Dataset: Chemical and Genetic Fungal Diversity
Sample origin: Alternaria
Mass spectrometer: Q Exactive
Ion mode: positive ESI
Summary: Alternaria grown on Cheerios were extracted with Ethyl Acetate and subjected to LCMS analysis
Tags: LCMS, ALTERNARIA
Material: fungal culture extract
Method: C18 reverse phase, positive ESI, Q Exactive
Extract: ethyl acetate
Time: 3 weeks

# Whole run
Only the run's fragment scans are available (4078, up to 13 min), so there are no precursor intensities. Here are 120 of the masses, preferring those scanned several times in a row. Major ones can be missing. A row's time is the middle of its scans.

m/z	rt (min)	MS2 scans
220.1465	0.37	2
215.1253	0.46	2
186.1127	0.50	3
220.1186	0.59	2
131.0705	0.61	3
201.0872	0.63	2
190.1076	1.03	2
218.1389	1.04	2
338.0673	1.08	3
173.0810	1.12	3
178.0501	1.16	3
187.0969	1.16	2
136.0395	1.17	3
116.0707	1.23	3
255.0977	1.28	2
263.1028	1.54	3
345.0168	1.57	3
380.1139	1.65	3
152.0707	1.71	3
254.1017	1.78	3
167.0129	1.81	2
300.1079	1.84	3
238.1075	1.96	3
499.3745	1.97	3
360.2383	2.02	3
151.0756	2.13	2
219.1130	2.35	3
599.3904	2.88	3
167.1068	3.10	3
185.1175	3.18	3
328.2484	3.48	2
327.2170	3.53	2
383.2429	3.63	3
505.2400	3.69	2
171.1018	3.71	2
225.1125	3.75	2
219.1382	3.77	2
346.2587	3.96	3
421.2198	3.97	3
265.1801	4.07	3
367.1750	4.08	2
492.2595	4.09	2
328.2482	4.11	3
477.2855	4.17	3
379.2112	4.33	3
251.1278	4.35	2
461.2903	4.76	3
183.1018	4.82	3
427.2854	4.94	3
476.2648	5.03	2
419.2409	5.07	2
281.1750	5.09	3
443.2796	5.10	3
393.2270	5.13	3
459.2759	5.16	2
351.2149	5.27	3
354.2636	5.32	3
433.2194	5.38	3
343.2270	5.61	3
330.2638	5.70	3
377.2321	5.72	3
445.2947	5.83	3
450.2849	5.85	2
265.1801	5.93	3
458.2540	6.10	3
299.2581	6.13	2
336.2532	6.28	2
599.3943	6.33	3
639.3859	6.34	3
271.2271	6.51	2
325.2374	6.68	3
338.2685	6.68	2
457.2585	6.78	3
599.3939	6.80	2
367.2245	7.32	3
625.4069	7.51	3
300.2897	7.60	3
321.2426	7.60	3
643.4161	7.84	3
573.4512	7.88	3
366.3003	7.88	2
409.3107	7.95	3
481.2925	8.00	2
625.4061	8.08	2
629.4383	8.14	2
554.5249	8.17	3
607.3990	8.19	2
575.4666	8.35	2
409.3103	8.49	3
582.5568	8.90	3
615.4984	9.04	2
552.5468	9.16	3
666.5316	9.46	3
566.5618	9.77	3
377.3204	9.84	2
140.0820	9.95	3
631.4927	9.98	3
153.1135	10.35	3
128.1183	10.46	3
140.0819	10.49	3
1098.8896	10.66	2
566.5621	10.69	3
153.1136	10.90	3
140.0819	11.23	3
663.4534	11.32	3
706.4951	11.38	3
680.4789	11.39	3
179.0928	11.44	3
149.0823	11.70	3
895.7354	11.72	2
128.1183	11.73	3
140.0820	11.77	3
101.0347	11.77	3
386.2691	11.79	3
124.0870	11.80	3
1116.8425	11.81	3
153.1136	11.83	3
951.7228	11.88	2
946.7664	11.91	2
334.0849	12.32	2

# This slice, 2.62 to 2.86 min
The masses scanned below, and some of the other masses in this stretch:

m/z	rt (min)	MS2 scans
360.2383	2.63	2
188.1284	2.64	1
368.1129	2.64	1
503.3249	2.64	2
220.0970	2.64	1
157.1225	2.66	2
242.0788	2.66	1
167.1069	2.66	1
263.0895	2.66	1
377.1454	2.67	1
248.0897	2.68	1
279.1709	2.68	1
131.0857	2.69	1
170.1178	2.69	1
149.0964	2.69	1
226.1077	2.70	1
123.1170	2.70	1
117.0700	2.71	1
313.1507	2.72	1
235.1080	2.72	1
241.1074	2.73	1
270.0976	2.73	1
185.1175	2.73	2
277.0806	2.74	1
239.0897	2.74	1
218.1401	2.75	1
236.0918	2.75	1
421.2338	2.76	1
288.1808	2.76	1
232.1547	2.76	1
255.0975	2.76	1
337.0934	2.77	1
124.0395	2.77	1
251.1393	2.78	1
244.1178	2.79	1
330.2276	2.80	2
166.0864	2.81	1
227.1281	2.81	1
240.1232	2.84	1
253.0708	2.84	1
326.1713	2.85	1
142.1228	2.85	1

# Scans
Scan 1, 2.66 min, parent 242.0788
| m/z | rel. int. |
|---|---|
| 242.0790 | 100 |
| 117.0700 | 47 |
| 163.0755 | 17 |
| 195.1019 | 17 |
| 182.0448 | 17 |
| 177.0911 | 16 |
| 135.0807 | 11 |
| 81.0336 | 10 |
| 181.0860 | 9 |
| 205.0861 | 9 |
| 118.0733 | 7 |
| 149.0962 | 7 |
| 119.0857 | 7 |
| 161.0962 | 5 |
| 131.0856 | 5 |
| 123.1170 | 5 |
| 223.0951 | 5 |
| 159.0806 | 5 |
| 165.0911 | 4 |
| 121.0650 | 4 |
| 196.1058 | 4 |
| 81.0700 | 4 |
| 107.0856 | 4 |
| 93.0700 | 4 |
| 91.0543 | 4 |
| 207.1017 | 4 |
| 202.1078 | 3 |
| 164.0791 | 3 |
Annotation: Fragments with one fitting formula: 149.0962 C10H13O+, 135.0807 C9H11O+, 131.0856 C10H11+, 121.0650 C8H9O+, 119.0857 C9H11+, 117.0700 C9H9+, 107.0856 C8H11+, 93.0700 C7H9+, 91.0543 C7H7+, 81.0700 C6H9+, 81.0336 C5H5O+.

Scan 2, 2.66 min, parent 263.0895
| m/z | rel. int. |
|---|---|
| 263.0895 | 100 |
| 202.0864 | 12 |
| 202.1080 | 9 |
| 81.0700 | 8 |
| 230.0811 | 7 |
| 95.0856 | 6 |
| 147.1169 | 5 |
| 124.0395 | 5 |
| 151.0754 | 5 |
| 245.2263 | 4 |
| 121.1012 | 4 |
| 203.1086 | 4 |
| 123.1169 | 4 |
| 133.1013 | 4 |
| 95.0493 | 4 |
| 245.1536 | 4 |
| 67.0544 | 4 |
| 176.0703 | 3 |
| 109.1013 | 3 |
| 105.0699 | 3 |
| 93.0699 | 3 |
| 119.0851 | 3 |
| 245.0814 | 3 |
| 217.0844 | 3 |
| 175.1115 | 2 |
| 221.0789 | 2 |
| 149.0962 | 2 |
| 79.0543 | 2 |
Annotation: Ion C12H16NaO5+, likely [M+Na]+ of C12H16O5; structure open. This scan alone may not settle the call. (p = 0.78).
Annotated peaks: m/z 263.0895 precursor; m/z 221.0789 C10H14NaO4+ (C2H2O lost); m/z 217.0844 C11H14NaO3+ (CH2O2 lost); m/z 151.0754 C9H11O2+; m/z 149.0962 C10H13O+; m/z 123.1169 C9H15+; m/z 119.0851 C9H11+; m/z 109.1013 C8H13+; m/z 105.0699 C8H9+; m/z 95.0856 C7H11+; m/z 95.0493 C6H7O+; m/z 93.0699 C7H9+; m/z 81.0700 C6H9+; m/z 79.0543 C6H7+; m/z 67.0544 C5H7+

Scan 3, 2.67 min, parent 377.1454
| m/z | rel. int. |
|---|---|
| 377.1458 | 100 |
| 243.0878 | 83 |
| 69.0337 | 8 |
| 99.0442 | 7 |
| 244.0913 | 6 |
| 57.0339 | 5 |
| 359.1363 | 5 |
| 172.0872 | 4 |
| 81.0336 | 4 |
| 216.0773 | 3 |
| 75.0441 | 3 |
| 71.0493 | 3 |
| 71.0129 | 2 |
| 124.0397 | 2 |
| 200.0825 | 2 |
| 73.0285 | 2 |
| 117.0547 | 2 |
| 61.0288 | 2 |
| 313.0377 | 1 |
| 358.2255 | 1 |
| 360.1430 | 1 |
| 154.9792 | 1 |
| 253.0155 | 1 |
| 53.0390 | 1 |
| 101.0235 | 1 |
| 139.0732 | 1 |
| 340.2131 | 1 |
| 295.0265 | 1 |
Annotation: [M+H]+, C17H20N4O6, Cc1cc2nc3c(O)nc(=O)nc-3n(CC(O)C(O)C(O)CO)c2cc1C, Riboflavin [level 2].
Annotated peaks: m/z 377.1458 precursor; m/z 359.1363 C17H19N4O5+ (H2O lost); m/z 243.0878 C12H11N4O2+ (*n1c2nc(=O)nc(O)c-2nc2cc(C)c(C)cc21); m/z 216.0773 C11H10N3O2+; m/z 200.0825 C11H10N3O+; m/z 172.0872 C10H10N3+; m/z 117.0547 C5H9O3+; m/z 99.0442 C5H7O2+; m/z 81.0336 C5H5O+; m/z 75.0441 C3H7O2+; m/z 73.0285 C3H5O2+; m/z 71.0493 C4H7O+; m/z 71.0129 C3H3O2+; m/z 69.0337 C4H5O+; m/z 61.0288 C2H5O2+; m/z 57.0339 C3H5O+; m/z 53.0390 C4H5+

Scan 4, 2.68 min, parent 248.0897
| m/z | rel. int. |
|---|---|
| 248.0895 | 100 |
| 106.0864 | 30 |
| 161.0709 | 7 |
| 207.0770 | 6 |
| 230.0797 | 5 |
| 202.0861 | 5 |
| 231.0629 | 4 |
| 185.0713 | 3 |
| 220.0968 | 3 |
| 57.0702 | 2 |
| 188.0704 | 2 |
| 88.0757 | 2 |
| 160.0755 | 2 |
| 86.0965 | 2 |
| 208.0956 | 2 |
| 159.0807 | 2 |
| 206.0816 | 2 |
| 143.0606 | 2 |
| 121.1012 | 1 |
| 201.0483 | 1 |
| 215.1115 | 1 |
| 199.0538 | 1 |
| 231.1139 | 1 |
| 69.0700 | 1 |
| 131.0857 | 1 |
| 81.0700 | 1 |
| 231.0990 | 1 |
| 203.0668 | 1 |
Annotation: Ion C11H15NNaO4+, likely [M+Na]+ of C11H15NO4; structure open. (p = 0.81).
Annotated peaks: m/z 248.0895 precursor; m/z 231.0629 C11H12NaO4+ (NH3 lost); m/z 230.0797 C11H13NNaO3+ (H2O lost); m/z 206.0816 C11H12NO3+; m/z 188.0704 C11H10NO2+; m/z 160.0755 C10H10NO+; m/z 159.0807 C11H11O+; m/z 131.0857 C10H11+; m/z 106.0864 C4H12NO2+; m/z 88.0757 C4H10NO+; m/z 86.0965 C5H12N+; m/z 69.0700 C5H9+; m/z 57.0702 C4H9+

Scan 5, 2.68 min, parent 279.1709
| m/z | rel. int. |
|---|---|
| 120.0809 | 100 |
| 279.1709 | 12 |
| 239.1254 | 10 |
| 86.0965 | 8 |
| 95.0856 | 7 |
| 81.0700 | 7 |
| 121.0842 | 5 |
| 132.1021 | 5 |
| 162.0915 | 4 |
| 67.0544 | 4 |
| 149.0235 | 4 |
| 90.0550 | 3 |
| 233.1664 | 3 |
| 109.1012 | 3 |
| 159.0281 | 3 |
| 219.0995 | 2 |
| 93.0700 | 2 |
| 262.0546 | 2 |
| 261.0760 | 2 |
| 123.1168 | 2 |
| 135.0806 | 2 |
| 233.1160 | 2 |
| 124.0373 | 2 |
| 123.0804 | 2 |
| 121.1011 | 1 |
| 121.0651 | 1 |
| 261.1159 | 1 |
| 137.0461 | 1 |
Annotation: Tentatively H-Phe-Leu-OH, CC(C)CC(NC(=O)C(N)Cc1ccccc1)C(=O)O or a related isomer (C15H22N2O3, [M+H]+). (p = 0.52).
Annotated peaks: m/z 279.1709 precursor; m/z 132.1021 C6H14NO2+; m/z 120.0809 C8H10N+; m/z 95.0856 C7H11+; m/z 86.0965 C5H12N+; m/z 81.0700 C6H9+

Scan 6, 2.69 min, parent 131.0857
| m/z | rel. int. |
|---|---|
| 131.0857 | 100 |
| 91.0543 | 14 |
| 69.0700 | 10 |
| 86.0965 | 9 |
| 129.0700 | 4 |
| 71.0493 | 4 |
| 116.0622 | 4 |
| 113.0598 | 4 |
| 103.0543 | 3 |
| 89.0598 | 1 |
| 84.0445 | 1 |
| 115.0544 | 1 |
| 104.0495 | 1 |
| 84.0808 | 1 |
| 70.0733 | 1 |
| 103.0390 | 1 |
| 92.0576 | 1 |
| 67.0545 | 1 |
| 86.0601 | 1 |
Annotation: Neutral losses: C2H4 to 103.0543. Fragments with one fitting formula: 129.0700 C10H9+, 115.0544 C9H7+, 103.0543 C8H7+, 91.0543 C7H7+. Commonly read as 91.0543 (benzyl or tropylium), though other structures fit.

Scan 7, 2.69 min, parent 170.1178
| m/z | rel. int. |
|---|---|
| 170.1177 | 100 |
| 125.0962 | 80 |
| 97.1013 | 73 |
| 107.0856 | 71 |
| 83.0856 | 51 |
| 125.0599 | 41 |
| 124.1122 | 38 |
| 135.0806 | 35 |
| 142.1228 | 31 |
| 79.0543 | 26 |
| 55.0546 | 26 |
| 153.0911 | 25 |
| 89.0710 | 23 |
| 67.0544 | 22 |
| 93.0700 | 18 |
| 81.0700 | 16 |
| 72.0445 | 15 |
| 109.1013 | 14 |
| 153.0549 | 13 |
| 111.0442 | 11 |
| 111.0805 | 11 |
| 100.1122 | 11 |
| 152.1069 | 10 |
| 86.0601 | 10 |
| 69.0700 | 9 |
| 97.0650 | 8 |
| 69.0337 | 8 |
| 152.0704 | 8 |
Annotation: Composition C9H16NO2+; not identified further. (p = 1.00).
Annotated peaks: m/z 170.1177 precursor; m/z 153.0911 C9H13O2+ (NH3 lost); m/z 152.1069 C9H14NO+ (H2O lost); m/z 142.1228 C8H16NO+ (CO lost); m/z 135.0806 C9H11O+ (H2O + NH3 lost); m/z 125.0962 C8H13O+ (CH3NO lost); m/z 125.0599 C7H9O2+ (C2H7N lost); m/z 124.1122 C8H14N+ (CH2O2 lost); m/z 111.0805 C7H11O+ (C2H5NO lost); m/z 111.0442 C6H7O2+ (C3H9N lost); m/z 109.1013 C8H13+ (CH3NO2 lost); m/z 107.0856 C8H11+ (CH5NO2 lost); m/z 100.1122 C6H14N+ (C3H2O2 lost); m/z 97.1013 C7H13+ (C2H3NO2 lost); m/z 97.0650 C6H9O+ (C3H7NO lost); m/z 93.0700 C7H9+ (C2H7NO2 lost); m/z 86.0601 C4H8NO+ (C5H8O lost); m/z 83.0856 C6H11+ (C3H5NO2 lost); m/z 81.0700 C6H9+ (C3H7NO2 lost); m/z 79.0543 C6H7+ (C3H9NO2 lost); m/z 72.0445 C3H6NO+ (C6H10O lost); m/z 69.0700 C5H9+; m/z 69.0337 C4H5O+; m/z 67.0544 C5H7+; m/z 55.0546 C4H7+

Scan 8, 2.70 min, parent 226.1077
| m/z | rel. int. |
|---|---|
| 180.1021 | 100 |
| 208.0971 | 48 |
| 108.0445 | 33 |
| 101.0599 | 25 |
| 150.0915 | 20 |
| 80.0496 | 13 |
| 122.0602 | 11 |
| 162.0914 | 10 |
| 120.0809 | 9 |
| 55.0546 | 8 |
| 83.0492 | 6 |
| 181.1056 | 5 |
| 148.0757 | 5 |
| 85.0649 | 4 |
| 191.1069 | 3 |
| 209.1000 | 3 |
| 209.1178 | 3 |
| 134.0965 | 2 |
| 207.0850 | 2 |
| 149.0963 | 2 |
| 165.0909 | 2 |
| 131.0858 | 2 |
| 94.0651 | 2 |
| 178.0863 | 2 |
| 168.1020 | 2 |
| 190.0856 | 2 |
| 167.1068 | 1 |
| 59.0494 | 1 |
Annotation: Appears at about the same time as scan 4, and together they fit one molecule, C11H15NO4, as [M+Na]+ there and [M+H]+ here. The ion is then C11H16NO4+.
Structure candidates for C11H15NO4 [M+H]+, most likely first: 0.11 5-[2-formyl-5-(hydroxymethyl)pyrrol-1-yl]pentanoic acid, O=Cc1ccc(CO)n1CCCCC(=O)O (in silico); 0.89 not listed
Annotated peaks: m/z 208.0971 C11H14NO3+ (H2O lost); m/z 180.1021 C10H14NO2+ (CH2O2 lost); m/z 162.0914 C10H12NO+ (CH2O2 + H2O lost); m/z 150.0915 C9H12NO+ (C2H4O3 lost); m/z 148.0757 C9H10NO+ (C2H6O3 lost); m/z 122.0602 C7H8NO+; m/z 120.0809 C8H10N+; m/z 108.0445 C6H6NO+; m/z 101.0599 C5H9O2+; m/z 83.0492 C5H7O+; m/z 80.0496 C5H6N+; m/z 55.0546 C4H7+

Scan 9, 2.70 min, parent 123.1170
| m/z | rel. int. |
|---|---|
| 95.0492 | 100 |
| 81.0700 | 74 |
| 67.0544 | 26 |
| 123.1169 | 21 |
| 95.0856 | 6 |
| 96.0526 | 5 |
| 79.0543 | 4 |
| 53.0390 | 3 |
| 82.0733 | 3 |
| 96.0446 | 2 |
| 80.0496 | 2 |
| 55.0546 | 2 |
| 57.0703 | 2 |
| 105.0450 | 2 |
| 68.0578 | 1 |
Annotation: Composition C9H15+; not identified further.

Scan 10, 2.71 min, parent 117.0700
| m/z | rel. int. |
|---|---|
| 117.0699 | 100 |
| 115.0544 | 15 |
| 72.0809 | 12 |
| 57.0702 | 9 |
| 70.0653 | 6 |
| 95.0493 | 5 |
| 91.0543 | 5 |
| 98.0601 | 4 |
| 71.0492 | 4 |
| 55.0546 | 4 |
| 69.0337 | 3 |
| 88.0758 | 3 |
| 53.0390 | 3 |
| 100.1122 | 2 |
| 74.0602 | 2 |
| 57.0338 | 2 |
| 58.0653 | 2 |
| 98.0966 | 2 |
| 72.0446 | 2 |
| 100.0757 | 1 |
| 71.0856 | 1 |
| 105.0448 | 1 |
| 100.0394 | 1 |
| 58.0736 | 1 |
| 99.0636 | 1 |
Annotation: Fragments with one fitting formula: 115.0544 C9H7+, 91.0543 C7H7+. Commonly read as 91.0543 (benzyl or tropylium), though other structures fit.

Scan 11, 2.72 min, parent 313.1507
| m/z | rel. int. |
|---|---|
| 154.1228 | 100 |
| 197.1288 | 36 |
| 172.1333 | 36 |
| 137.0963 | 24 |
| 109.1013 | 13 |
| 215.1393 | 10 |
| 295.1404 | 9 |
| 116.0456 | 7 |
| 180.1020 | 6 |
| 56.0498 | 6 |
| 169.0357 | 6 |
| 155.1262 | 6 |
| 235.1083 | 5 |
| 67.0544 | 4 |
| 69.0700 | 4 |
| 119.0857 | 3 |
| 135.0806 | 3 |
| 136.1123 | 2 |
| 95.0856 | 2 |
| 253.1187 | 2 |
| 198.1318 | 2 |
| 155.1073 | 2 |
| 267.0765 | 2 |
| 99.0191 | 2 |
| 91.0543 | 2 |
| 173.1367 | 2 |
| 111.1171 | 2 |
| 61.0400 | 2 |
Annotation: Ion C13H21N4O5+, likely [M+H]+ of C13H20N4O5; structure open. (p = 0.80).
Annotated peaks: m/z 295.1404 C13H19N4O4+ (H2O lost); m/z 235.1083 C12H15N2O3+ (CH6N2O2 lost); m/z 215.1393 C10H19N2O3+ (C3H2N2O2 lost); m/z 197.1288 C10H17N2O2+; m/z 180.1020 C10H14NO2+; m/z 172.1333 C9H18NO2+; m/z 169.0357 C5H5N4O3+; m/z 154.1228 C9H16NO+; m/z 137.0963 C9H13O+; m/z 116.0456 C3H6N3O2+; m/z 109.1013 C8H13+; m/z 67.0544 C5H7+; m/z 56.0498 C3H6N+

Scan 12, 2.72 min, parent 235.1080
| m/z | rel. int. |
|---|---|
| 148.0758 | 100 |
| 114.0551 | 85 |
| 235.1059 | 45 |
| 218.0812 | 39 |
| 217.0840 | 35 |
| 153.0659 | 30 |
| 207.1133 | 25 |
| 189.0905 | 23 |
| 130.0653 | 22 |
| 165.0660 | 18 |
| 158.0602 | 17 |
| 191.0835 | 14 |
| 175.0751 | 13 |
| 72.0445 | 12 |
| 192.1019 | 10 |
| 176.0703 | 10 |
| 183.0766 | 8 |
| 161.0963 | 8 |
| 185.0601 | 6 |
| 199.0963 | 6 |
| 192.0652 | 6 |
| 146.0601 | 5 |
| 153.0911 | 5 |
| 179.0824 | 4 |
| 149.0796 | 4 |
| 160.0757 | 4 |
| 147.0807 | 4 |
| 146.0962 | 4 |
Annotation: Tentatively N-[3-(2-formamidophenyl)-3-oxopropyl]acetamide, CC(=O)NCCC(=O)c1ccccc1NC=O or a related isomer (C12H14N2O3, [M+H]+). (p = 0.51).
Structure candidates for C12H14N2O3 [M+H]+, most likely first: 0.38 N-[3-(2-formamidophenyl)-3-oxopropyl]acetamide, CC(=O)NCCC(=O)c1ccccc1NC=O; 0.62 not listed
Annotated peaks: m/z 235.1059 precursor; m/z 218.0812 C12H12NO3+ (NH3 lost); m/z 207.1133 C11H15N2O2+ (CO lost); m/z 192.1019 C11H14NO2+ (HNCO lost); m/z 192.0652 C10H10NO3+ (C2H5N lost); m/z 183.0766 C8H11N2O3+ (C4H4 lost); m/z 179.0824 C9H11N2O2+ (C3H4O lost); m/z 176.0703 C10H10NO2+ (C2H5NO lost); m/z 175.0751 C11H11O2+ (CH4N2O lost); m/z 165.0660 C8H9N2O2+ (C4H6O lost); m/z 161.0963 C11H13O+ (CH2N2O2 lost); m/z 160.0757 C10H10NO+ (C2H5NO2 lost); m/z 158.0602 C10H8NO+ (C2H7NO2 lost); m/z 153.0911 C9H13O2+ (C3H2N2O lost); m/z 153.0659 C7H9N2O2+ (C5H6O lost); m/z 148.0758 C9H10NO+ (C3H5NO2 lost); m/z 147.0807 C10H11O+ (C2H4N2O2 lost); m/z 146.0601 C9H8NO+ (C3H7NO2 lost); m/z 130.0653 C9H8N+; m/z 114.0551 C5H8NO2+; m/z 72.0445 C3H6NO+

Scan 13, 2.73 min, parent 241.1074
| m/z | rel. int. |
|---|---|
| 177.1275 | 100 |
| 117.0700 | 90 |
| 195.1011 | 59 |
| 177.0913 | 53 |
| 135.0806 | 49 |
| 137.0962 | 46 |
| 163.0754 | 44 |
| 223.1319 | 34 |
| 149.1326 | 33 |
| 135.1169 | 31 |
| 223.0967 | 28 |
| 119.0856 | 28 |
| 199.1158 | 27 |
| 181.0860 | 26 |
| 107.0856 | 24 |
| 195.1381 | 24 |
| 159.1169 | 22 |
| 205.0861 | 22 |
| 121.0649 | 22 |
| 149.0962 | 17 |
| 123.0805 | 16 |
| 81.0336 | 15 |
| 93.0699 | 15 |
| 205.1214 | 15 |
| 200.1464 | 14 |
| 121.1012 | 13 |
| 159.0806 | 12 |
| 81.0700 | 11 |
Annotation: Appears at about the same time as scan 2, and together they fit one molecule, C12H16O5, as [M+Na]+ there and [M+H]+ here. The ion is then C12H17O5+.
Structure candidates for C12H16O5 [M+H]+, most likely first: 0.18 2-carboxyethyl-5-furanpentanoic acid, O=C(O)CCCCc1ccc(CCC(=O)O)o1; 0.04 3-methyl-5-carboxypropyl-2-furanpropanoic acid, Cc1cc(CCCC(=O)O)oc1CCC(=O)O; 0.78 not listed
Annotated peaks: m/z 223.0967 C12H15O4+ (H2O lost); m/z 205.0861 C12H13O3+ (2 H2O lost); m/z 195.1011 C11H15O3+ (CH2O2 lost); m/z 181.0860 C10H13O3+ (C2H4O2 lost); m/z 177.0913 C11H13O2+ (CH2O2 + H2O lost); m/z 163.0754 C10H11O2+ (C2H6O3 lost); m/z 159.0806 C11H11O+; m/z 149.0962 C10H13O+ (C2H4O4 lost); m/z 137.0962 C9H13O+; m/z 135.1169 C10H15+; m/z 135.0806 C9H11O+; m/z 123.0805 C8H11O+; m/z 121.0649 C8H9O+; m/z 119.0856 C9H11+; m/z 117.0700 C9H9+; m/z 107.0856 C8H11+; m/z 93.0699 C7H9+; m/z 81.0700 C6H9+; m/z 81.0336 C5H5O+

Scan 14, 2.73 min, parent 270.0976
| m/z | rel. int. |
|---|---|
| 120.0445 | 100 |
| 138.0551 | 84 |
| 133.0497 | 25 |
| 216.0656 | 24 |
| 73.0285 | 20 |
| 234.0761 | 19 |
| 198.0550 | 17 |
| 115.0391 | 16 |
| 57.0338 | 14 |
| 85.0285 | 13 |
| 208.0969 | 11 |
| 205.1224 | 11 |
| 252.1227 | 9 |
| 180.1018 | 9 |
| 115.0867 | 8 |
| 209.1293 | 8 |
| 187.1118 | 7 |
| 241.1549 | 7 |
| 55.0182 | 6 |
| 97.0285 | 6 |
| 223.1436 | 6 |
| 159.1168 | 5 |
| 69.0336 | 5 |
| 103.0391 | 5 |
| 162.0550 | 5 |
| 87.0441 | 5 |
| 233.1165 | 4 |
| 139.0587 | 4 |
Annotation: Ion C12H16NO6+, likely [M+H]+ of C12H15NO6; structure open. (p = 0.99).
Structure candidates for C12H15NO6 [M+H]+, most likely first: 0.08 O=C(O)c1ccccc1NC1OC(CO)C(O)C1O; 0.06 2-[(3,4,5-trihydroxyoxan-2-yl)amino]benzoic acid, O=C(O)c1ccccc1NC1OCC(O)C(O)C1O; 0.86 not listed
Annotated peaks: m/z 234.0761 C12H12NO4+ (2 H2O lost); m/z 216.0656 C12H10NO3+ (3 H2O lost); m/z 208.0969 C11H14NO3+ (CH2O3 lost); m/z 198.0550 C12H8NO2+; m/z 180.1018 C10H14NO2+ (C2H2O4 lost); m/z 162.0550 C9H8NO2+; m/z 138.0551 C7H8NO2+; m/z 133.0497 C5H9O4+; m/z 120.0445 C7H6NO+; m/z 115.0391 C5H7O3+; m/z 103.0391 C4H7O3+; m/z 97.0285 C5H5O2+; m/z 87.0441 C4H7O2+; m/z 85.0285 C4H5O2+; m/z 73.0285 C3H5O2+; m/z 69.0336 C4H5O+; m/z 57.0338 C3H5O+; m/z 55.0182 C3H3O+

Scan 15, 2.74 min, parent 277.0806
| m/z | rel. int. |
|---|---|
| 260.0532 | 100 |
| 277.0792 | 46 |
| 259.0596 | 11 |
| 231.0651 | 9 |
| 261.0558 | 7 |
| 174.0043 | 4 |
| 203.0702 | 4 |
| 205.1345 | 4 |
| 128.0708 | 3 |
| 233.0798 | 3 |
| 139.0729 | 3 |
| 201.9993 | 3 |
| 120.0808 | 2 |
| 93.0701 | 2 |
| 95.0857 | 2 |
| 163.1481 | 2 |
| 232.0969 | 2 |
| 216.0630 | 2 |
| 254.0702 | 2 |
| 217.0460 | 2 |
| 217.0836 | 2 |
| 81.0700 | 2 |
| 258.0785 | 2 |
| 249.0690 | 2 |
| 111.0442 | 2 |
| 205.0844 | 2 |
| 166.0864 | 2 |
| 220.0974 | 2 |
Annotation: Ion formula probably C11H14N2NaO5+. Another ion of the same compound would help confirm this. (p = 0.56).
Annotated peaks: m/z 277.0792 precursor; m/z 260.0532 C11H11NNaO5+ (NH3 lost)

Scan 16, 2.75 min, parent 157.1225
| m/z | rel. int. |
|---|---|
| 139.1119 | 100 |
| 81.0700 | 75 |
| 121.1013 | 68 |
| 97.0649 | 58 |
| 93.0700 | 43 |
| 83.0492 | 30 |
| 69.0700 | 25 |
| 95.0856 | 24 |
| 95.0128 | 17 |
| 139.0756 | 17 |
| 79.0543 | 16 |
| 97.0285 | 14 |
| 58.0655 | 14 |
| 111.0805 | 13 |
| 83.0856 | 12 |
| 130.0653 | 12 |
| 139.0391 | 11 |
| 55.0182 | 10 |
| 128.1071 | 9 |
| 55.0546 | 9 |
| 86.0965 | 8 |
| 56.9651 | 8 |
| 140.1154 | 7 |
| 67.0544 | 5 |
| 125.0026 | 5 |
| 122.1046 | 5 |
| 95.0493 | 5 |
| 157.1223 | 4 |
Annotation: Ion C9H17O2+, likely [M+H]+ of C9H16O2; structure open. (p = 0.98).
Structure candidates for C9H16O2 [M+H]+, most likely first: 0.06 Delta-nonalactone, CCCCC1CCCC(=O)O1; 0.04 4-(2-hydroxypropan-2-yl)cyclohexan-1-one, CC(C)(O)C1CCC(=O)CC1; 0.90 not listed
Annotated peaks: m/z 157.1223 precursor; m/z 139.1119 C9H15O+ (H2O lost); m/z 111.0805 C7H11O+ (C2H6O lost); m/z 97.0649 C6H9O+ (C3H8O lost); m/z 95.0856 C7H11+ (C2H6O2 lost); m/z 95.0493 C6H7O+; m/z 93.0700 C7H9+; m/z 83.0856 C6H11+ (C3H6O2 lost); m/z 83.0492 C5H7O+ (C4H10O lost); m/z 81.0700 C6H9+ (C3H8O2 lost); m/z 79.0543 C6H7+; m/z 69.0700 C5H9+ (C4H8O2 lost); m/z 67.0544 C5H7+ (C4H10O2 lost); m/z 55.0546 C4H7+; m/z 55.0182 C3H3O+

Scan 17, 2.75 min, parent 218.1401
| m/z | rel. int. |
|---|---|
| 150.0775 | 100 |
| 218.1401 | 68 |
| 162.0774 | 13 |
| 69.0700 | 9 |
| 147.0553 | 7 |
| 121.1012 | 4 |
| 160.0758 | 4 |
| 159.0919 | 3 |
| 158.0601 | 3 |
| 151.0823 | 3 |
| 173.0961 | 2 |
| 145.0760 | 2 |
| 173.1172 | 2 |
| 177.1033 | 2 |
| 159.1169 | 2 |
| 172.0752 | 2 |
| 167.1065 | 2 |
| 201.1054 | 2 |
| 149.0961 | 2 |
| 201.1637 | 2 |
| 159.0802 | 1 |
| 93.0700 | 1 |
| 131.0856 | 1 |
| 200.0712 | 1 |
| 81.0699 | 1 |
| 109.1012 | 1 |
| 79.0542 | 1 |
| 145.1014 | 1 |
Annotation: Ion C11H16N5+, likely [M+H]+ of C11H15N5; structure open. (p = 0.93).
Structure candidates for C11H15N5 [M+H]+, most likely first: 0.18 9-methyl-N-(3-methylbut-2-enyl)purin-6-amine, CC(C)=CCNc1ncnc2c1ncn2C; 0.10 N-methyl-N-(3-methylbut-2-enyl)-7H-purin-6-amine, CC(C)=CCN(C)c1ncnc2nc[nH]c12; 0.07 CC(C)=CCNc1ncnc2c1cnn2C; 0.06 7-methyl-N-(3-methylbut-2-enyl)purin-6-amine, CC(C)=CCNc1ncnc2ncn(C)c12; 0.59 not listed
Annotated peaks: m/z 218.1401 precursor; m/z 162.0774 C7H8N5+ (C4H8 lost); m/z 150.0775 C6H8N5+ (C5H8 lost); m/z 69.0700 C5H9+

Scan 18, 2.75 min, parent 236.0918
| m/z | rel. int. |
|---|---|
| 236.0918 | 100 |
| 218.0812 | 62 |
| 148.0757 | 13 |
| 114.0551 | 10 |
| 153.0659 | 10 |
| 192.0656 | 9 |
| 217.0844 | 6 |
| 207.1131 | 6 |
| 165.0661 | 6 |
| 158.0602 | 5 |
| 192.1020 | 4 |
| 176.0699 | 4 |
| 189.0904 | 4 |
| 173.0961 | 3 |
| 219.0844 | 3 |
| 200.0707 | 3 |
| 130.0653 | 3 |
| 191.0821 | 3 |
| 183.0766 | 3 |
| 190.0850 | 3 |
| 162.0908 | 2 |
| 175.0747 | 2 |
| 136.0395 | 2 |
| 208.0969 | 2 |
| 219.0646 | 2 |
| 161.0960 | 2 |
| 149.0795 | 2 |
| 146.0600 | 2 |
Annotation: Composition C12H14NO4+; not identified further. (p = 0.98).
Annotated peaks: m/z 236.0918 precursor; m/z 218.0812 C12H12NO3+ (H2O lost); m/z 200.0707 C12H10NO2+ (2 H2O lost); m/z 192.1020 C11H14NO2+ (CO2 lost); m/z 192.0656 C10H10NO3+ (C2H4O lost); m/z 176.0699 C10H10NO2+ (C2H4O2 lost); m/z 158.0602 C10H8NO+ (C2H6O3 lost); m/z 148.0757 C9H10NO+ (C3H4O3 lost); m/z 130.0653 C9H8N+; m/z 114.0551 C5H8NO2+

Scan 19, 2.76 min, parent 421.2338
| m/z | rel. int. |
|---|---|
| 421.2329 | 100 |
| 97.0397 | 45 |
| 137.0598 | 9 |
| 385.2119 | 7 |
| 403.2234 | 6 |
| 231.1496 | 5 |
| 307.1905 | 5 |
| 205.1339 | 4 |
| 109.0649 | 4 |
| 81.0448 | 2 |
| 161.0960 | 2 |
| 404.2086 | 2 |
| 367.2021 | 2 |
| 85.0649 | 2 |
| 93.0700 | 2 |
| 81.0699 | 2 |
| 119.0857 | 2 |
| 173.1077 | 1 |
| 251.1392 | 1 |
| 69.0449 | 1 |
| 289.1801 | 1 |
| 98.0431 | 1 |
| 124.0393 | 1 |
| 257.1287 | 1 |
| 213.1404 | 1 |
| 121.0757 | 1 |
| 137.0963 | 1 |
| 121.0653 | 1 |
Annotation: Composition C22H33N2O6+; not identified further. (p = 0.95).
Annotated peaks: m/z 421.2329 precursor; m/z 403.2234 C22H31N2O5+ (H2O lost); m/z 385.2119 C22H29N2O4+ (2 H2O lost); m/z 367.2021 C22H27N2O3+ (3 H2O lost); m/z 307.1905 C18H27O4+; m/z 231.1496 C14H19N2O+; m/z 205.1339 C12H17N2O+; m/z 161.0960 C11H13O+; m/z 137.0598 C8H9O2+; m/z 109.0649 C7H9O+; m/z 97.0397 C4H5N2O+; m/z 85.0649 C5H9O+; m/z 81.0448 C4H5N2+

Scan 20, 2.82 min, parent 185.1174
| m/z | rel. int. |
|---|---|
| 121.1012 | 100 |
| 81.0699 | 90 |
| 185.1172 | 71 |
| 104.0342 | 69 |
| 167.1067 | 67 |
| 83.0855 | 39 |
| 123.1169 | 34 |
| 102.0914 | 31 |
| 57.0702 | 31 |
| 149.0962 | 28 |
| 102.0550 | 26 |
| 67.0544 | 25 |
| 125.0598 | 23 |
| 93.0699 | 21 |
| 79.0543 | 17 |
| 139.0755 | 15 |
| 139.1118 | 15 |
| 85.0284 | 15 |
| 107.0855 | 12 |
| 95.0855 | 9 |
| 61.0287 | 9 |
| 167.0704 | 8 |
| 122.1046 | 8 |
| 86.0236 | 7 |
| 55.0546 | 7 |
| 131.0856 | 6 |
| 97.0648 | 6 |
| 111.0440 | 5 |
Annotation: Ion C10H17O3+, likely [M+H]+ of C10H16O3; structure open. (p = 0.91).
Annotated peaks: m/z 185.1172 precursor; m/z 167.1067 C10H15O2+ (H2O lost); m/z 149.0962 C10H13O+ (2 H2O lost); m/z 139.1118 C9H15O+ (CH2O2 lost); m/z 139.0755 C8H11O2+ (C2H6O lost); m/z 131.0856 C10H11+ (3 H2O lost); m/z 125.0598 C7H9O2+ (C3H8O lost); m/z 123.1169 C9H15+ (CH2O3 lost); m/z 111.0440 C6H7O2+ (C4H10O lost); m/z 107.0855 C8H11+ (C2H6O3 lost); m/z 97.0648 C6H9O+ (C4H8O2 lost); m/z 95.0855 C7H11+ (C3H6O3 lost); m/z 93.0699 C7H9+ (C3H8O3 lost); m/z 85.0284 C4H5O2+; m/z 83.0855 C6H11+; m/z 81.0699 C6H9+; m/z 79.0543 C6H7+; m/z 67.0544 C5H7+; m/z 61.0287 C2H5O2+; m/z 57.0702 C4H9+; m/z 55.0546 C4H7+

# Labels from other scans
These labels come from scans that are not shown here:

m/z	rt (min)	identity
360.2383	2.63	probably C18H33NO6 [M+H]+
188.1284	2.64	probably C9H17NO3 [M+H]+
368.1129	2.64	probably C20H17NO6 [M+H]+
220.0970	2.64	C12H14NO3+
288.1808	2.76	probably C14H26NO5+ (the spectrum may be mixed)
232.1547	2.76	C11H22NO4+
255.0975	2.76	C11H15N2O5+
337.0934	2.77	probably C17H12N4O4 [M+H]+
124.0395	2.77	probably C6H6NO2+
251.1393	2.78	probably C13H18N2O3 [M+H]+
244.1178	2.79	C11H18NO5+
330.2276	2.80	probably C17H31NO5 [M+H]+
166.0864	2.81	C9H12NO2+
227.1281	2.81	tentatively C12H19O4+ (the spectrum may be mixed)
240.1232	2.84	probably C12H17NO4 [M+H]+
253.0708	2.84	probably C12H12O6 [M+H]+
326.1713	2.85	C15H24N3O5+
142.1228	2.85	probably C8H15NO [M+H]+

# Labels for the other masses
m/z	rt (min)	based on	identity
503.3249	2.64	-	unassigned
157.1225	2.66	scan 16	probably C9H16O2 [M+H]+
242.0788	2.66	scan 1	unassigned
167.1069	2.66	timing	probably [M+H-H2O]+ of the molecule that gives 185.1175 (C10H16O3)
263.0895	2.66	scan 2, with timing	probably [M+Na]+ of the molecule that gives 241.1074 (C12H16O5)
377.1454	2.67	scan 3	putatively Riboflavin, C17H20N4O6 [M+H]+
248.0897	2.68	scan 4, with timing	probably [M+Na]+ of the molecule that gives 226.1077 (C11H15NO4)
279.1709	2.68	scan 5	tentatively H-Phe-Leu-OH or an isomer, C15H22N2O3 [M+H]+
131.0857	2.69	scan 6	unassigned
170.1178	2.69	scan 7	C9H16NO2+
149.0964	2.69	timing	probably [M+H-2H2O]+ of the molecule that gives 185.1175 (C10H16O3)
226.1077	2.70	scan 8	probably C11H15NO4 [M+H]+
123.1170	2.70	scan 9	probably C9H15+
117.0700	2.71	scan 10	unassigned
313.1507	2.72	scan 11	probably C13H20N4O5 [M+H]+
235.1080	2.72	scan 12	tentatively N-[3-(2-formamidophenyl)-3-oxopropyl]acetamide or an isomer, C12H14N2O3 [M+H]+
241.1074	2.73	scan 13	probably C12H16O5 [M+H]+
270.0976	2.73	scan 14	probably C12H15NO6 [M+H]+
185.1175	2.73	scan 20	probably C10H16O3 [M+H]+
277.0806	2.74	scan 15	tentatively C11H14N2NaO5+
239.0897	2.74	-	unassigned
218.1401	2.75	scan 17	probably C11H15N5 [M+H]+
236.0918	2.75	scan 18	C12H14NO4+
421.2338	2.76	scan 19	C22H33N2O6+

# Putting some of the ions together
- At 2.70 min, 2 masses probably come from one molecule, C11H15NO4: 226.1077 [M+H]+ and 248.0897 [M+Na]+.
- At 2.73 min, 2 masses probably come from one molecule, C12H16O5: 241.1074 [M+H]+ and 263.0895 [M+Na]+.
- At 2.73 min, 3 masses probably come from one molecule, C10H16O3: 185.1175 [M+H]+, 167.1069 [M+H-H2O]+ and 149.0964 [M+H-2H2O]+.